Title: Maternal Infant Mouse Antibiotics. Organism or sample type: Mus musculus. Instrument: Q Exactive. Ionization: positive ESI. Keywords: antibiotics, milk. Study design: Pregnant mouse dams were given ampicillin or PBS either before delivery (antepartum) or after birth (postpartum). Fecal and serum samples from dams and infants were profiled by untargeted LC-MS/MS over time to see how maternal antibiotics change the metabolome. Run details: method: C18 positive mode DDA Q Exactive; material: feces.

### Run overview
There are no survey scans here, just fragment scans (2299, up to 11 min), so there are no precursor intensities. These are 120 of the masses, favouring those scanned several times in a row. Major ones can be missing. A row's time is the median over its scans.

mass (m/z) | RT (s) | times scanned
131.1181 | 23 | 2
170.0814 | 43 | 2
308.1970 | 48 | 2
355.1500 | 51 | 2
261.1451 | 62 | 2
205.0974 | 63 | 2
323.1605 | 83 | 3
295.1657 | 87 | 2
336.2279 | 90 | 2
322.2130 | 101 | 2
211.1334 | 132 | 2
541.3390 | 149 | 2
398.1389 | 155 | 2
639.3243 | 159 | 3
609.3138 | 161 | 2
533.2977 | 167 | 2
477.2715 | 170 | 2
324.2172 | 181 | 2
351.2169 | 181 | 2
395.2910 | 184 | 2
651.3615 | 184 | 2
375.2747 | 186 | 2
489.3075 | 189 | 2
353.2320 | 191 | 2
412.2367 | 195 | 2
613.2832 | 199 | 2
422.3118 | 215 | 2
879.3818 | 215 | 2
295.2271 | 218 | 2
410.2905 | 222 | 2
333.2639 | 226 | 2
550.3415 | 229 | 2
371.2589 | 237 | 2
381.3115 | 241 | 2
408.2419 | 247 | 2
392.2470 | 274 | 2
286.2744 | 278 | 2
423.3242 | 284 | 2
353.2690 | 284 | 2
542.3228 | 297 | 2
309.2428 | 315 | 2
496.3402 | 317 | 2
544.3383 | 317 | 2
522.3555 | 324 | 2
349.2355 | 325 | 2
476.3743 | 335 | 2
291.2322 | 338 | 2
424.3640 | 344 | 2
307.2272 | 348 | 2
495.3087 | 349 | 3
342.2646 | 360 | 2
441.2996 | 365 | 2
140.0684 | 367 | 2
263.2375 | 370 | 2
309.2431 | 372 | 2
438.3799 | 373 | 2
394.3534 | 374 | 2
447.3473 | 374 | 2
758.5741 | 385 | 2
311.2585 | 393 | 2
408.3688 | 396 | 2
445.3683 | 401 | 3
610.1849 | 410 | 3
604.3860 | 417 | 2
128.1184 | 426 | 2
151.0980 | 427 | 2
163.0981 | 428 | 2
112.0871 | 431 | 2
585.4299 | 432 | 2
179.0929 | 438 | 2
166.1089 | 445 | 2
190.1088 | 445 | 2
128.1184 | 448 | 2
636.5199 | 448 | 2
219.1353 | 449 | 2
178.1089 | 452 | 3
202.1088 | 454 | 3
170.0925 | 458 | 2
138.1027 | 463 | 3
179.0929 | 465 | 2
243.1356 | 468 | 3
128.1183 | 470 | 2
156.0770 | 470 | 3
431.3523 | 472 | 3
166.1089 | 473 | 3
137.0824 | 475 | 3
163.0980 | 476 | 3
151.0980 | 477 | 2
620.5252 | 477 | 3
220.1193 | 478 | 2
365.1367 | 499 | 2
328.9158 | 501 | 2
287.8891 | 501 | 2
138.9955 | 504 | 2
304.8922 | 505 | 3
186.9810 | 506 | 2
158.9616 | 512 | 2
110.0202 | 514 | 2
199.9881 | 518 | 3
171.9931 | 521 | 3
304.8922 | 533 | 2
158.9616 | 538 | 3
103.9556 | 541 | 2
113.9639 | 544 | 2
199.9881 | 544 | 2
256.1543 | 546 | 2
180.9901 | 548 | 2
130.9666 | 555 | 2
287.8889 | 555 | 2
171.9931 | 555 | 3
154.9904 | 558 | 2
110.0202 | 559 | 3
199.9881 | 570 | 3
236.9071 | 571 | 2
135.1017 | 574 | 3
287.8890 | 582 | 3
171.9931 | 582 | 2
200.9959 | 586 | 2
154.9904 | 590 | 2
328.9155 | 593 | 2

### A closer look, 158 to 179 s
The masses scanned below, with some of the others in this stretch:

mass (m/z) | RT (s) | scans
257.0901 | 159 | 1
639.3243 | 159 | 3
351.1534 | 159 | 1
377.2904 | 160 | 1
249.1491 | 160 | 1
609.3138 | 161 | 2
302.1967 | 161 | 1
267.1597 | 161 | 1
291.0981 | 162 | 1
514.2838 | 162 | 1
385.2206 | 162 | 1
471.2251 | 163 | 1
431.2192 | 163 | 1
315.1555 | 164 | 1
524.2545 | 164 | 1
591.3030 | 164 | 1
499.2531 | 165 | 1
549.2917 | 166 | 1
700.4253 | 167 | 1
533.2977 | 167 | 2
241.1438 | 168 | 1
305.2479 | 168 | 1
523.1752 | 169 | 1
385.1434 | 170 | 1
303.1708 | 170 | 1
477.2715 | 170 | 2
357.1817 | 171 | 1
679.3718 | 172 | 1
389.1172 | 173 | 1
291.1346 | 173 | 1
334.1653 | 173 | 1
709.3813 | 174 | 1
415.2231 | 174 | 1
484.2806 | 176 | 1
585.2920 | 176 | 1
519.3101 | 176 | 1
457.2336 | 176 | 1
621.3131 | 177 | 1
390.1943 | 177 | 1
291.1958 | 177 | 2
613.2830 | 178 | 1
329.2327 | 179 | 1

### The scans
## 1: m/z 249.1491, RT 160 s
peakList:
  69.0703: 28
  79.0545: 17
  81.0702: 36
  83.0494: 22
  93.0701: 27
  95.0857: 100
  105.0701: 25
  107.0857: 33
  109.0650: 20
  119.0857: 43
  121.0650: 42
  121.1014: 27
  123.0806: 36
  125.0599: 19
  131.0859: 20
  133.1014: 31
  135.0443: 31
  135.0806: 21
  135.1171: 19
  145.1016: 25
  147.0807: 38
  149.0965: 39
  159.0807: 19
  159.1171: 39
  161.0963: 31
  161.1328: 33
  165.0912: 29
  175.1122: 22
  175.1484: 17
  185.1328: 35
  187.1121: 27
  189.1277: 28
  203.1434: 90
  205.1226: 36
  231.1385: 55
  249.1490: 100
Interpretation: Ion formula C15H21O3+; adduct and structure open.
Peak formulas, by exact mass: 69.0703 C5H9+; 79.0545 C6H7+; 81.0702 C6H9+; 83.0494 C5H7O+; 93.0701 C7H9+; 95.0857 C7H11+; 105.0701 C8H9+; 107.0857 C8H11+; 109.0650 C7H9O+; 119.0857 C9H11+; 121.0650 C8H9O+; 123.0806 C8H11O+; 125.0599 C7H9O2+; 131.0859 C10H11+; 133.1014 C10H13+; 135.0443 C8H7O2+; 135.0806 C9H11O+; 135.1171 C10H15+; 145.1016 C11H13+; 147.0807 C10H11O+; 149.0965 C10H13O+; 159.0807 C11H11O+ (loss of C4H10O2); 159.1171 C12H15+ (loss of C3H6O3); 161.0963 C11H13O+ (loss of C4H8O2); 161.1328 C12H17+ (loss of C3H4O3); 165.0912 C10H13O2+ (loss of C5H8O); 175.1122 C12H15O+ (loss of C3H6O2); 175.1484 C13H19+ (loss of C2H2O3); 185.1328 C14H17+ (loss of CH2O2 + H2O); 187.1121 C13H15O+ (loss of C2H6O2); 189.1277 C13H17O+ (loss of C2H4O2); 203.1434 C14H19O+ (loss of CH2O2); 205.1226 C13H17O2+ (loss of C2H4O); 231.1385 C15H19O2+ (loss of H2O); 249.1490 precursor

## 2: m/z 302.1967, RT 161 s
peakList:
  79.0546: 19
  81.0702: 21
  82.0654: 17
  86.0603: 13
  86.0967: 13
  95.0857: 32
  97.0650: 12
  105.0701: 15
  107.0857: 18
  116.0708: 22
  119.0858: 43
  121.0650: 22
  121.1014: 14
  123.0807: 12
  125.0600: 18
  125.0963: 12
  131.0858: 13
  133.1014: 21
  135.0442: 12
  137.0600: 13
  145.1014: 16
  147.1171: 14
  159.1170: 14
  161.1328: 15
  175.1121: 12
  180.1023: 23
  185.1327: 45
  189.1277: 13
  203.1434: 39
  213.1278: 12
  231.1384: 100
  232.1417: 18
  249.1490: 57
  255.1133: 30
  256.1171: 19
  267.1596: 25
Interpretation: Ion formula C15H28NO5+; adduct and structure open.
Peak formulas, by exact mass: 79.0546 C6H7+; 81.0702 C6H9+; 95.0857 C7H11+; 97.0650 C6H9O+; 105.0701 C8H9+; 107.0857 C8H11+; 119.0858 C9H11+; 121.0650 C8H9O+; 123.0807 C8H11O+; 125.0600 C7H9O2+; 125.0963 C8H13O+; 131.0858 C10H11+; 133.1014 C10H13+; 135.0442 C8H7O2+; 137.0600 C8H9O2+; 145.1014 C11H13+; 147.1171 C11H15+; 159.1170 C12H15+; 161.1328 C12H17+; 175.1121 C12H15O+; 185.1327 C14H17+; 189.1277 C13H17O+; 203.1434 C14H19O+; 213.1278 C15H17O+; 231.1384 C15H19O2+; 249.1490 C15H21O3+ (loss of 2 H2O + NH3); 267.1596 C15H23O4+ (loss of H2O + NH3)

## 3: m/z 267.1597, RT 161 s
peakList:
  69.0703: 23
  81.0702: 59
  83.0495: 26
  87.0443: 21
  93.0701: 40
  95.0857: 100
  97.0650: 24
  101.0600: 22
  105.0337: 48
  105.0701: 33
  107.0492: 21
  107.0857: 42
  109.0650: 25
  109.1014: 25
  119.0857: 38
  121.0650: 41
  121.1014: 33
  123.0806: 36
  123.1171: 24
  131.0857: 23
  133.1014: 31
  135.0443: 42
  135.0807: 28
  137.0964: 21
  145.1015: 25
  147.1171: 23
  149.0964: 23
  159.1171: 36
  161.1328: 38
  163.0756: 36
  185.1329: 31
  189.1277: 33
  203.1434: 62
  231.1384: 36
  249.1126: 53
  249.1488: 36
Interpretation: Ion formula C15H23O4+; adduct and structure open. Class: Prenol lipids.
Peak formulas, by exact mass: 69.0703 C5H9+; 81.0702 C6H9+; 83.0495 C5H7O+; 87.0443 C4H7O2+; 93.0701 C7H9+; 95.0857 C7H11+; 97.0650 C6H9O+; 101.0600 C5H9O2+; 105.0337 C7H5O+; 105.0701 C8H9+; 107.0492 C7H7O+; 107.0857 C8H11+; 109.0650 C7H9O+; 109.1014 C8H13+; 119.0857 C9H11+; 121.0650 C8H9O+; 123.0806 C8H11O+; 123.1171 C9H15+; 131.0857 C10H11+; 133.1014 C10H13+; 135.0443 C8H7O2+; 135.0807 C9H11O+; 137.0964 C9H13O+; 145.1015 C11H13+; 147.1171 C11H15+; 149.0964 C10H13O+; 159.1171 C12H15+; 161.1328 C12H17+; 163.0756 C10H11O2+; 185.1329 C14H17+; 189.1277 C13H17O+ (loss of C2H6O3); 203.1434 C14H19O+ (loss of CH2O2 + H2O); 231.1384 C15H19O2+ (loss of 2 H2O); 249.1488 C15H21O3+ (loss of H2O)

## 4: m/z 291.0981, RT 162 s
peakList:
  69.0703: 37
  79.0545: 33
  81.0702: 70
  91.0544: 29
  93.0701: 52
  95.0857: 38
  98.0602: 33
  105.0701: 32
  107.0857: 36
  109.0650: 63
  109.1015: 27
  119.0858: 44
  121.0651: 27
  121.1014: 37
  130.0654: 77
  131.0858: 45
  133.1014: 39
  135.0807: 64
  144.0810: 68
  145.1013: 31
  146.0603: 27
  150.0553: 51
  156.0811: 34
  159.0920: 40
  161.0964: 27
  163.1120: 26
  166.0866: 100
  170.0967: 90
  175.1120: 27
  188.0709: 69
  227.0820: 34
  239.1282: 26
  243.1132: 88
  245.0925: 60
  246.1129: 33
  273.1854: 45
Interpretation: Ion C14H15N2O5+, likely [M+H]+ of C14H14N2O5; structure open.
Peak formulas, by exact mass: 69.0703 C5H9+; 79.0545 C6H7+; 81.0702 C6H9+; 91.0544 C7H7+; 93.0701 C7H9+; 95.0857 C7H11+; 98.0602 C5H8NO+; 105.0701 C8H9+; 107.0857 C8H11+; 109.0650 C7H9O+; 119.0858 C9H11+; 121.0651 C8H9O+; 130.0654 C9H8N+; 131.0858 C10H11+; 133.1014 C10H13+; 135.0807 C9H11O+; 144.0810 C10H10N+; 145.1013 C11H13+; 146.0603 C9H8NO+; 150.0553 C8H8NO2+; 156.0811 C11H10N+; 159.0920 C10H11N2+; 161.0964 C11H13O+; 163.1120 C11H15O+; 166.0866 C9H12NO2+; 170.0967 C12H12N+; 175.1120 C12H15O+; 188.0709 C11H10NO2+; 227.0820 C13H11N2O2+ (loss of CH2O2 + H2O); 245.0925 C13H13N2O3+ (loss of CH2O2)
Structure candidates for C14H14N2O5 [M+H]+, most likely first: 11% Malonyltryptophan, O=C(O)CC(=O)NC(Cc1c[nH]c2ccccc12)C(=O)O; 3% O=C(CO)C(=O)NC(Cc1c[nH]c2ccccc12)C(=O)O (in silico); 86% something else

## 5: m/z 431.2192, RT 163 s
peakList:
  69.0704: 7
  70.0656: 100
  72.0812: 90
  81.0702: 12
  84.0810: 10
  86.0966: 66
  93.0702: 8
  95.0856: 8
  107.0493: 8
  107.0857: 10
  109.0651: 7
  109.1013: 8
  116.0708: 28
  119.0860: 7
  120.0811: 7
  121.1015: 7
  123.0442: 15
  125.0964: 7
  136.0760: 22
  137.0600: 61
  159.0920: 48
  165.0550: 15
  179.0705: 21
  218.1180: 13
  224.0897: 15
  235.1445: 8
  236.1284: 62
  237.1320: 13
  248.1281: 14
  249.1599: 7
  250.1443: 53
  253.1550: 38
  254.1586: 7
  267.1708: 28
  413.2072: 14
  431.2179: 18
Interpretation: Ion C23H31N2O6+, likely [M+H]+ of C23H30N2O6; structure open. Class: Phenols.
Peak formulas, by exact mass: 69.0704 C5H9+; 70.0656 C4H8N+; 72.0812 C4H10N+; 81.0702 C6H9+; 84.0810 C5H10N+; 86.0966 C5H12N+; 93.0702 C7H9+; 95.0856 C7H11+; 107.0493 C7H7O+; 107.0857 C8H11+; 109.0651 C7H9O+; 109.1013 C8H13+; 116.0708 C5H10NO2+; 119.0860 C9H11+; 120.0811 C8H10N+; 123.0442 C7H7O2+; 125.0964 C8H13O+; 136.0760 C8H10NO+; 137.0600 C8H9O2+; 159.0920 C10H11N2+; 165.0550 C9H9O3+; 179.0705 C10H11O3+; 218.1180 C13H16NO2+; 235.1445 C13H19N2O2+; 236.1284 C13H18NO3+; 248.1281 C14H18NO3+; 249.1599 C14H21N2O2+; 250.1443 C14H20NO3+; 253.1550 C13H21N2O3+; 267.1708 C14H23N2O3+; 413.2072 C23H29N2O5+ (loss of H2O); 431.2179 precursor
Structure candidates for C23H30N2O6 [M+H]+, most likely first: 15% COc1cc(CCC(=O)NCCCCNC(=O)CCc2ccc(O)c(O)c2)ccc1O (in silico); 3% COc1ccc(CCC(=O)NCCCCNC(=O)CCc2ccc(O)c(O)c2)cc1O (in silico); 82% something else

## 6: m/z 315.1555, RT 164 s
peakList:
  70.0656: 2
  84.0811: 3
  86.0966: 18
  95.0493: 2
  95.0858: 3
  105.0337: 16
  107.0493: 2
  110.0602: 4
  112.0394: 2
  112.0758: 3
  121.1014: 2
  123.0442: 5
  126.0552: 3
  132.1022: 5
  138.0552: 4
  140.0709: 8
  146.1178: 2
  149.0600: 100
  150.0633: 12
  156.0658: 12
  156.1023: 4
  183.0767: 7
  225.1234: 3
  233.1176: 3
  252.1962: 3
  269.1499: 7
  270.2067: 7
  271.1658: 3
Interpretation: Best ion formula, uncertain: C14H23N2O6+.
Peak formulas, by exact mass: 86.0966 C5H12N+; 105.0337 C7H5O+; 110.0602 C6H8NO+; 123.0442 C7H7O2+; 132.1022 C6H14NO2+; 138.0552 C7H8NO2+; 140.0709 C7H10NO2+; 149.0600 C9H9O2+; 156.0658 C7H10NO3+; 183.0767 C8H11N2O3+; 269.1499 C13H21N2O4+ (loss of CH2O2)

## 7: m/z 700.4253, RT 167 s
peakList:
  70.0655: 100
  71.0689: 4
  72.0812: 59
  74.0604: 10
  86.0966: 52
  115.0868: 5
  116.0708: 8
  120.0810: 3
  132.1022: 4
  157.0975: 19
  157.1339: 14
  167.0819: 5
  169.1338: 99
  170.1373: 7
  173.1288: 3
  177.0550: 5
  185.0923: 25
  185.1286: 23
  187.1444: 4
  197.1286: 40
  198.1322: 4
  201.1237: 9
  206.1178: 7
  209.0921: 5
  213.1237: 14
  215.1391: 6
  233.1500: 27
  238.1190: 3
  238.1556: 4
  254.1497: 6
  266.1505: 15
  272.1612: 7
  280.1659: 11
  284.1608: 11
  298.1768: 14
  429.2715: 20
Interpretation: Ion C32H58N7O10+, likely [M+H]+ of C32H57N7O10; structure open.
Peak formulas, by exact mass: 70.0655 C4H8N+; 72.0812 C4H10N+; 74.0604 C3H8NO+; 86.0966 C5H12N+; 115.0868 C5H11N2O+; 116.0708 C5H10NO2+; 132.1022 C6H14NO2+; 157.0975 C7H13N2O2+; 157.1339 C8H17N2O+; 167.0819 C8H11N2O2+; 169.1338 C9H17N2O+; 177.0550 C10H9O3+; 185.0923 C8H13N2O3+; 185.1286 C9H17N2O2+; 187.1444 C9H19N2O2+; 197.1286 C10H17N2O2+; 201.1237 C9H17N2O3+; 206.1178 C12H16NO2+; 209.0921 C10H13N2O3+; 213.1237 C10H17N2O3+; 215.1391 C10H19N2O3+; 233.1500 C10H21N2O4+; 254.1497 C12H20N3O3+; 266.1505 C13H20N3O3+; 272.1612 C12H22N3O4+; 280.1659 C14H22N3O3+; 284.1608 C13H22N3O4+; 298.1768 C14H24N3O4+

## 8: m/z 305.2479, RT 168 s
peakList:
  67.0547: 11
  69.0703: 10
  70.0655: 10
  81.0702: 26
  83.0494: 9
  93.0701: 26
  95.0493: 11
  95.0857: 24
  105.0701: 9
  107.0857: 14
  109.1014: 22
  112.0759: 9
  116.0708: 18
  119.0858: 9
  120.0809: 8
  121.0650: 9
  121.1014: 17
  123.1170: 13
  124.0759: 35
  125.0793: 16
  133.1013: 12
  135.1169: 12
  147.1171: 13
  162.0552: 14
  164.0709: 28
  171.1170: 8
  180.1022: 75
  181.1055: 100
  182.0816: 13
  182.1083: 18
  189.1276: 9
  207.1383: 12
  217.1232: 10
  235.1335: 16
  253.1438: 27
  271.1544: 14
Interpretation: Ion formula C20H33O2+; adduct and structure open. Much of the strong signal is not assigned to this ion.

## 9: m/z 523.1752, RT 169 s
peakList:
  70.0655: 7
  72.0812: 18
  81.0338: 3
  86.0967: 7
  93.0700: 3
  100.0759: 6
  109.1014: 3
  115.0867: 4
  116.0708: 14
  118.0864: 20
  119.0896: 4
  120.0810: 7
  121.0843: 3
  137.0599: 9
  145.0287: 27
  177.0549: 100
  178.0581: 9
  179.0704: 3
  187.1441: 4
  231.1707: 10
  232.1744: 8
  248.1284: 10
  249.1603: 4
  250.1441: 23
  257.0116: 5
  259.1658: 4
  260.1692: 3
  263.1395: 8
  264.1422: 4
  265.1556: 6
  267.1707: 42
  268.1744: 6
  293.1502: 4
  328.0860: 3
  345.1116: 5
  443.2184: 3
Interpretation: Ion C24H31N2O9S+, likely [M+H]+ of C24H30N2O9S; structure open. Class: Cinnamic acids and derivatives.
Peak formulas, by exact mass: 70.0655 C4H8N+; 72.0812 C4H10N+; 86.0967 C5H12N+; 100.0759 C5H10NO+; 116.0708 C5H10NO2+; 118.0864 C5H12NO2+; 120.0810 C8H10N+; 137.0599 C8H9O2+; 145.0287 C9H5O2+; 177.0549 C10H9O3+; 187.1441 C9H19N2O2+; 231.1707 C11H23N2O3+; 248.1284 C14H18NO3+; 250.1441 C14H20NO3+; 257.0116 C10H9O6S+; 259.1658 C12H23N2O4+; 263.1395 C14H19N2O3+; 265.1556 C14H21N2O3+; 267.1707 C14H23N2O3+
Structure candidates for C24H30N2O9S [M+H]+, most likely first: 18% COc1cc(CCC(=O)NCCCCNC(=O)C=Cc2ccc(OS(=O)(=O)O)c(OC)c2)ccc1O (in silico); 82% something else

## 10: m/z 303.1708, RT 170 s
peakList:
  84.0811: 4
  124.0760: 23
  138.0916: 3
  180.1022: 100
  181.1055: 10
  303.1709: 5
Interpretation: Best ion formula, uncertain: C17H23N2O3+.
Peak formulas, by exact mass: 124.0760 C7H10NO+; 180.1022 C10H14NO2+; 303.1709 precursor

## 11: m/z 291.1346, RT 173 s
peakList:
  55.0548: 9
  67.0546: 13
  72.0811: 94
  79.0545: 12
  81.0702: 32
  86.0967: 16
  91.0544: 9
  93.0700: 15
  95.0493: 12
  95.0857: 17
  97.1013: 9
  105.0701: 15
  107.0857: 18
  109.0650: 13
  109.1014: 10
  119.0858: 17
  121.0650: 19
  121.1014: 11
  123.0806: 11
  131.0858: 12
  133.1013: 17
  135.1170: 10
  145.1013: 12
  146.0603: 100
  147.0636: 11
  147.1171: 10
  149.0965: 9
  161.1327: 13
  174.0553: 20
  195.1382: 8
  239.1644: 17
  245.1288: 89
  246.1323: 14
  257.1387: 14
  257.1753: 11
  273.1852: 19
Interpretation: Ion C15H19N2O4+, likely [M+H]+ of C15H18N2O4; structure open. Class: Carboxylic acids and derivatives.
Peak formulas, by exact mass: 55.0548 C4H7+; 67.0546 C5H7+; 72.0811 C4H10N+; 79.0545 C6H7+; 81.0702 C6H9+; 86.0967 C5H12N+; 91.0544 C7H7+; 93.0700 C7H9+; 95.0493 C6H7O+; 95.0857 C7H11+; 97.1013 C7H13+; 105.0701 C8H9+; 107.0857 C8H11+; 109.0650 C7H9O+; 109.1014 C8H13+; 119.0858 C9H11+; 121.0650 C8H9O+; 123.0806 C8H11O+; 131.0858 C10H11+; 133.1013 C10H13+; 135.1170 C10H15+; 145.1013 C11H13+; 146.0603 C9H8NO+; 147.1171 C11H15+; 149.0965 C10H13O+; 161.1327 C12H17+; 174.0553 C10H8NO2+; 195.1382 C12H19O2+ (loss of C3N2O2); 245.1288 C14H17N2O2+ (loss of CH2O2)

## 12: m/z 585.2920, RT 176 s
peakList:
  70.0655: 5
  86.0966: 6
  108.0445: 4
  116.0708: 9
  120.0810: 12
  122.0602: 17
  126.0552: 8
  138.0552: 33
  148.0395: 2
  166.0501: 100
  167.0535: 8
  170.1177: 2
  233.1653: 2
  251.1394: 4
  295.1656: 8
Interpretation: Best ion formula, uncertain: C30H41N4O8+. This ion alone may not settle the call.
Peak formulas, by exact mass: 70.0655 C4H8N+; 86.0966 C5H12N+; 116.0708 C5H10NO2+; 120.0810 C8H10N+; 122.0602 C7H8NO+; 126.0552 C6H8NO2+; 138.0552 C7H8NO2+; 166.0501 C8H8NO3+; 295.1656 C15H23N2O4+

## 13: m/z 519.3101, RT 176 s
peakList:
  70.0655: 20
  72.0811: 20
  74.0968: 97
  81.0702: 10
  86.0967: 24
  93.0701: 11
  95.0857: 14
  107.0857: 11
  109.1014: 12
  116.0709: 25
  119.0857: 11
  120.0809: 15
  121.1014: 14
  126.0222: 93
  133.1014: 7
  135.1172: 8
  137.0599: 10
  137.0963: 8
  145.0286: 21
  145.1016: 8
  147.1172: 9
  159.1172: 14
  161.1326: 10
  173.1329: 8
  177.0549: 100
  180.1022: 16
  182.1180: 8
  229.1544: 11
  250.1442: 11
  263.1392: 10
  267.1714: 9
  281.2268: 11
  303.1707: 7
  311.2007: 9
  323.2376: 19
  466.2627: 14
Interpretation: Ion C25H47N2O7S+, likely [M+NH4]+ of C25H43NO7S; structure open.
Peak formulas, by exact mass: 70.0655 C4H8N+; 72.0811 C4H10N+; 74.0968 C4H12N+; 81.0702 C6H9+; 86.0967 C5H12N+; 93.0701 C7H9+; 95.0857 C7H11+; 107.0857 C8H11+; 109.1014 C8H13+; 116.0709 C5H10NO2+; 119.0857 C9H11+; 120.0809 C8H10N+; 126.0222 C2H8NO3S+; 133.1014 C10H13+; 135.1172 C10H15+; 137.0599 C8H9O2+; 137.0963 C9H13O+; 145.0286 C9H5O2+; 145.1016 C11H13+; 147.1172 C11H15+; 159.1172 C12H15+; 161.1326 C12H17+; 173.1329 C13H17+; 177.0549 C10H9O3+; 180.1022 C10H14NO2+; 182.1180 C10H16NO2+; 229.1544 C11H21N2O3+; 250.1442 C14H20NO3+; 263.1392 C14H19N2O3+; 267.1714 C14H23N2O3+; 281.2268 C21H29+; 311.2007 C13H31N2O4S+; 466.2627 C25H40NO5S+ (loss of 2 H2O + NH3)
Structure candidates for C25H43NO7S [M+NH4]+, most likely first: 12% CC(CC(=O)NCCS(=O)(=O)O)C1CCC2C3C(O)C(O)C4CC(O)CCC4(C)C3CCC12C (in silico); 5% CC(CC(=O)NCCS(=O)(=O)O)C1CCC2C3C(O)CC4CC(O)CCC4(C)C3CC(O)C12C; 83% something else

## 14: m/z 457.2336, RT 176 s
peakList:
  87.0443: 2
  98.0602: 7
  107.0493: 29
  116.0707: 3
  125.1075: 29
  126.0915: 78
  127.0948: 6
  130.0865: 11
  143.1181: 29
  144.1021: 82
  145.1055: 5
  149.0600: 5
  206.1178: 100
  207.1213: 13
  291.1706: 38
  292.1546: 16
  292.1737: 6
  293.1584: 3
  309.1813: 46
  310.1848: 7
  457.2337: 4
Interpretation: Best ion formula, uncertain: C25H33N2O6+.
Peak formulas, by exact mass: 98.0602 C5H8NO+; 107.0493 C7H7O+; 125.1075 C7H13N2+; 126.0915 C7H12NO+; 130.0865 C6H12NO2+; 143.1181 C7H15N2O+; 144.1021 C7H14NO2+; 149.0600 C9H9O2+; 206.1178 C12H16NO2+; 291.1706 C16H23N2O3+; 292.1546 C16H22NO4+; 309.1813 C16H25N2O4+; 457.2337 precursor
Structure candidates for C25H32N2O6 [M+H]+, most likely first: 12% O=C(O)CCCN(CCCNC(=O)CCc1ccc(O)cc1)C(=O)CCc1ccc(O)cc1 (in silico); 88% something else

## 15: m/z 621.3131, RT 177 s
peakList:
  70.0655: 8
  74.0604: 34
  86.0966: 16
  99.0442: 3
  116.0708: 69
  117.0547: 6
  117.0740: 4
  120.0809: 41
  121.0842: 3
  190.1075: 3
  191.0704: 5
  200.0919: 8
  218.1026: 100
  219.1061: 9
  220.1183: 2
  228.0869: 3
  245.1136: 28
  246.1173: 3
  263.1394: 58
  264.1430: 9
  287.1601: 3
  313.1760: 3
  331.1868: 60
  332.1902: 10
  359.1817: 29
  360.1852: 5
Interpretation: Ion C30H45N4O10+, likely [M+H]+ of C30H44N4O10; structure open.
Peak formulas, by exact mass: 70.0655 C4H8N+; 74.0604 C3H8NO+; 86.0966 C5H12N+; 116.0708 C5H10NO2+; 117.0547 C5H9O3+; 120.0809 C8H10N+; 191.0704 C11H11O3+; 200.0919 C9H14NO4+; 218.1026 C9H16NO5+; 245.1136 C10H17N2O5+; 263.1394 C14H19N2O3+; 331.1868 C15H27N2O6+; 359.1817 C16H27N2O7+

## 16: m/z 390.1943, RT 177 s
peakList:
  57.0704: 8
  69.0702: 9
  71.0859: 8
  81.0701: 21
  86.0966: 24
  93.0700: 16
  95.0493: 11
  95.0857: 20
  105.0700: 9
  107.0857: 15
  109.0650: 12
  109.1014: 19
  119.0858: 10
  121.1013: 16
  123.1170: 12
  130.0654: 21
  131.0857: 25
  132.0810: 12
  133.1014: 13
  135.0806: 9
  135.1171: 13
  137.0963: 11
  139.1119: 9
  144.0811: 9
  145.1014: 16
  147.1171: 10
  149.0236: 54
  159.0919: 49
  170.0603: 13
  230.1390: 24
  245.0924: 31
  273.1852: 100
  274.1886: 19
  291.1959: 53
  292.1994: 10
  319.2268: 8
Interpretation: By mass alone: 159.0919 C10H11N2+, 147.1171 C11H15+, 145.1014 C11H13+, 144.0811 C10H10N+, 139.1119 C9H15O+, 137.0963 C9H13O+, 135.1171 C10H15+, 135.0806 C9H11O+, 133.1014 C10H13+, 132.0810 C9H10N+, 131.0857 C10H11+, 130.0654 C9H8N+, 123.1170 C9H15+, 119.0858 C9H11+, 109.1014 C8H13+, 109.0650 C7H9O+, 107.0857 C8H11+, 105.0700 C8H9+, 95.0857 C7H11+, 95.0493 C6H7O+, 93.0700 C7H9+, 86.0966 C5H12N+, 81.0701 C6H9+, 71.0859 C5H11+, 69.0702 C5H9+, 57.0704 C4H9+. Commonly read as 159.0919 (tryptophan immonium), 130.0654 (indole methylene), 86.0966 (leucine or isoleucine immonium), though other structures fit. Formula: undetermined. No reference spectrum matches.

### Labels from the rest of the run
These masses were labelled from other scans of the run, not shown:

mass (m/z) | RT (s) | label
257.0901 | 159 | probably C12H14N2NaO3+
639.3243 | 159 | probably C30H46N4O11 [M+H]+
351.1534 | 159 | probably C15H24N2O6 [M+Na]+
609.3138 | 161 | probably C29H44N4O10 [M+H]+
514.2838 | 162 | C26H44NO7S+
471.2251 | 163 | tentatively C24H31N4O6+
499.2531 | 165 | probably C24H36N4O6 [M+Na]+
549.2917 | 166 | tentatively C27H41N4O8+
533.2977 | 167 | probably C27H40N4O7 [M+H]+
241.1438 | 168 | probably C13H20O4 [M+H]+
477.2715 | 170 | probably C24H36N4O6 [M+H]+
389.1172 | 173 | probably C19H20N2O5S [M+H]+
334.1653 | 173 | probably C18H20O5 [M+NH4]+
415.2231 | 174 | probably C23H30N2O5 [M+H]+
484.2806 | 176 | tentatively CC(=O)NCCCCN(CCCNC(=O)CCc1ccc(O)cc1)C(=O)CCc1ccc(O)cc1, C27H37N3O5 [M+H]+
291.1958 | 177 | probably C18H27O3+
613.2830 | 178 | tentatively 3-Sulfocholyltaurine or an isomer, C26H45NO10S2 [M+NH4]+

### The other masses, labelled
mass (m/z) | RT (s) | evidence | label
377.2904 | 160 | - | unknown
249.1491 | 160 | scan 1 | C15H21O3+
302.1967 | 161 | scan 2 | C15H28NO5+
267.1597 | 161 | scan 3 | C15H23O4+
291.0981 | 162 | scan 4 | probably C14H14N2O5 [M+H]+
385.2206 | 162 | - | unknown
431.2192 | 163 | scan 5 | probably C23H30N2O6 [M+H]+
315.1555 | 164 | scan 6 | tentatively C14H23N2O6+
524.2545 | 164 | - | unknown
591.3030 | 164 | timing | probably [M+H-H2O]+ of the molecule that gives 609.3138 (C29H44N4O10)
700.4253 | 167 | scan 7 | probably C32H57N7O10 [M+H]+
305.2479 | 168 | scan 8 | probably C20H33O2+ (the spectrum may be mixed)
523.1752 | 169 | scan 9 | probably C24H30N2O9S [M+H]+
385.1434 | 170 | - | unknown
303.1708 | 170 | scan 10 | tentatively C17H23N2O3+
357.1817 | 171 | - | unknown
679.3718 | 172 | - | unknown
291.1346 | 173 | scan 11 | probably C15H18N2O4 [M+H]+
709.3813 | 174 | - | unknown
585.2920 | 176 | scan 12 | tentatively C30H41N4O8+
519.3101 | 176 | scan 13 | probably C25H43NO7S [M+NH4]+
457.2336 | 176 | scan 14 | tentatively C25H33N2O6+
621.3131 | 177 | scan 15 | probably C30H44N4O10 [M+H]+
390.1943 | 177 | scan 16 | unknown
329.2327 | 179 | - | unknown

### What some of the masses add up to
- At 161 s, 2 masses probably come from one molecule, C29H44N4O10: 609.3138 [M+H]+ and 591.3030 [M+H-H2O]+.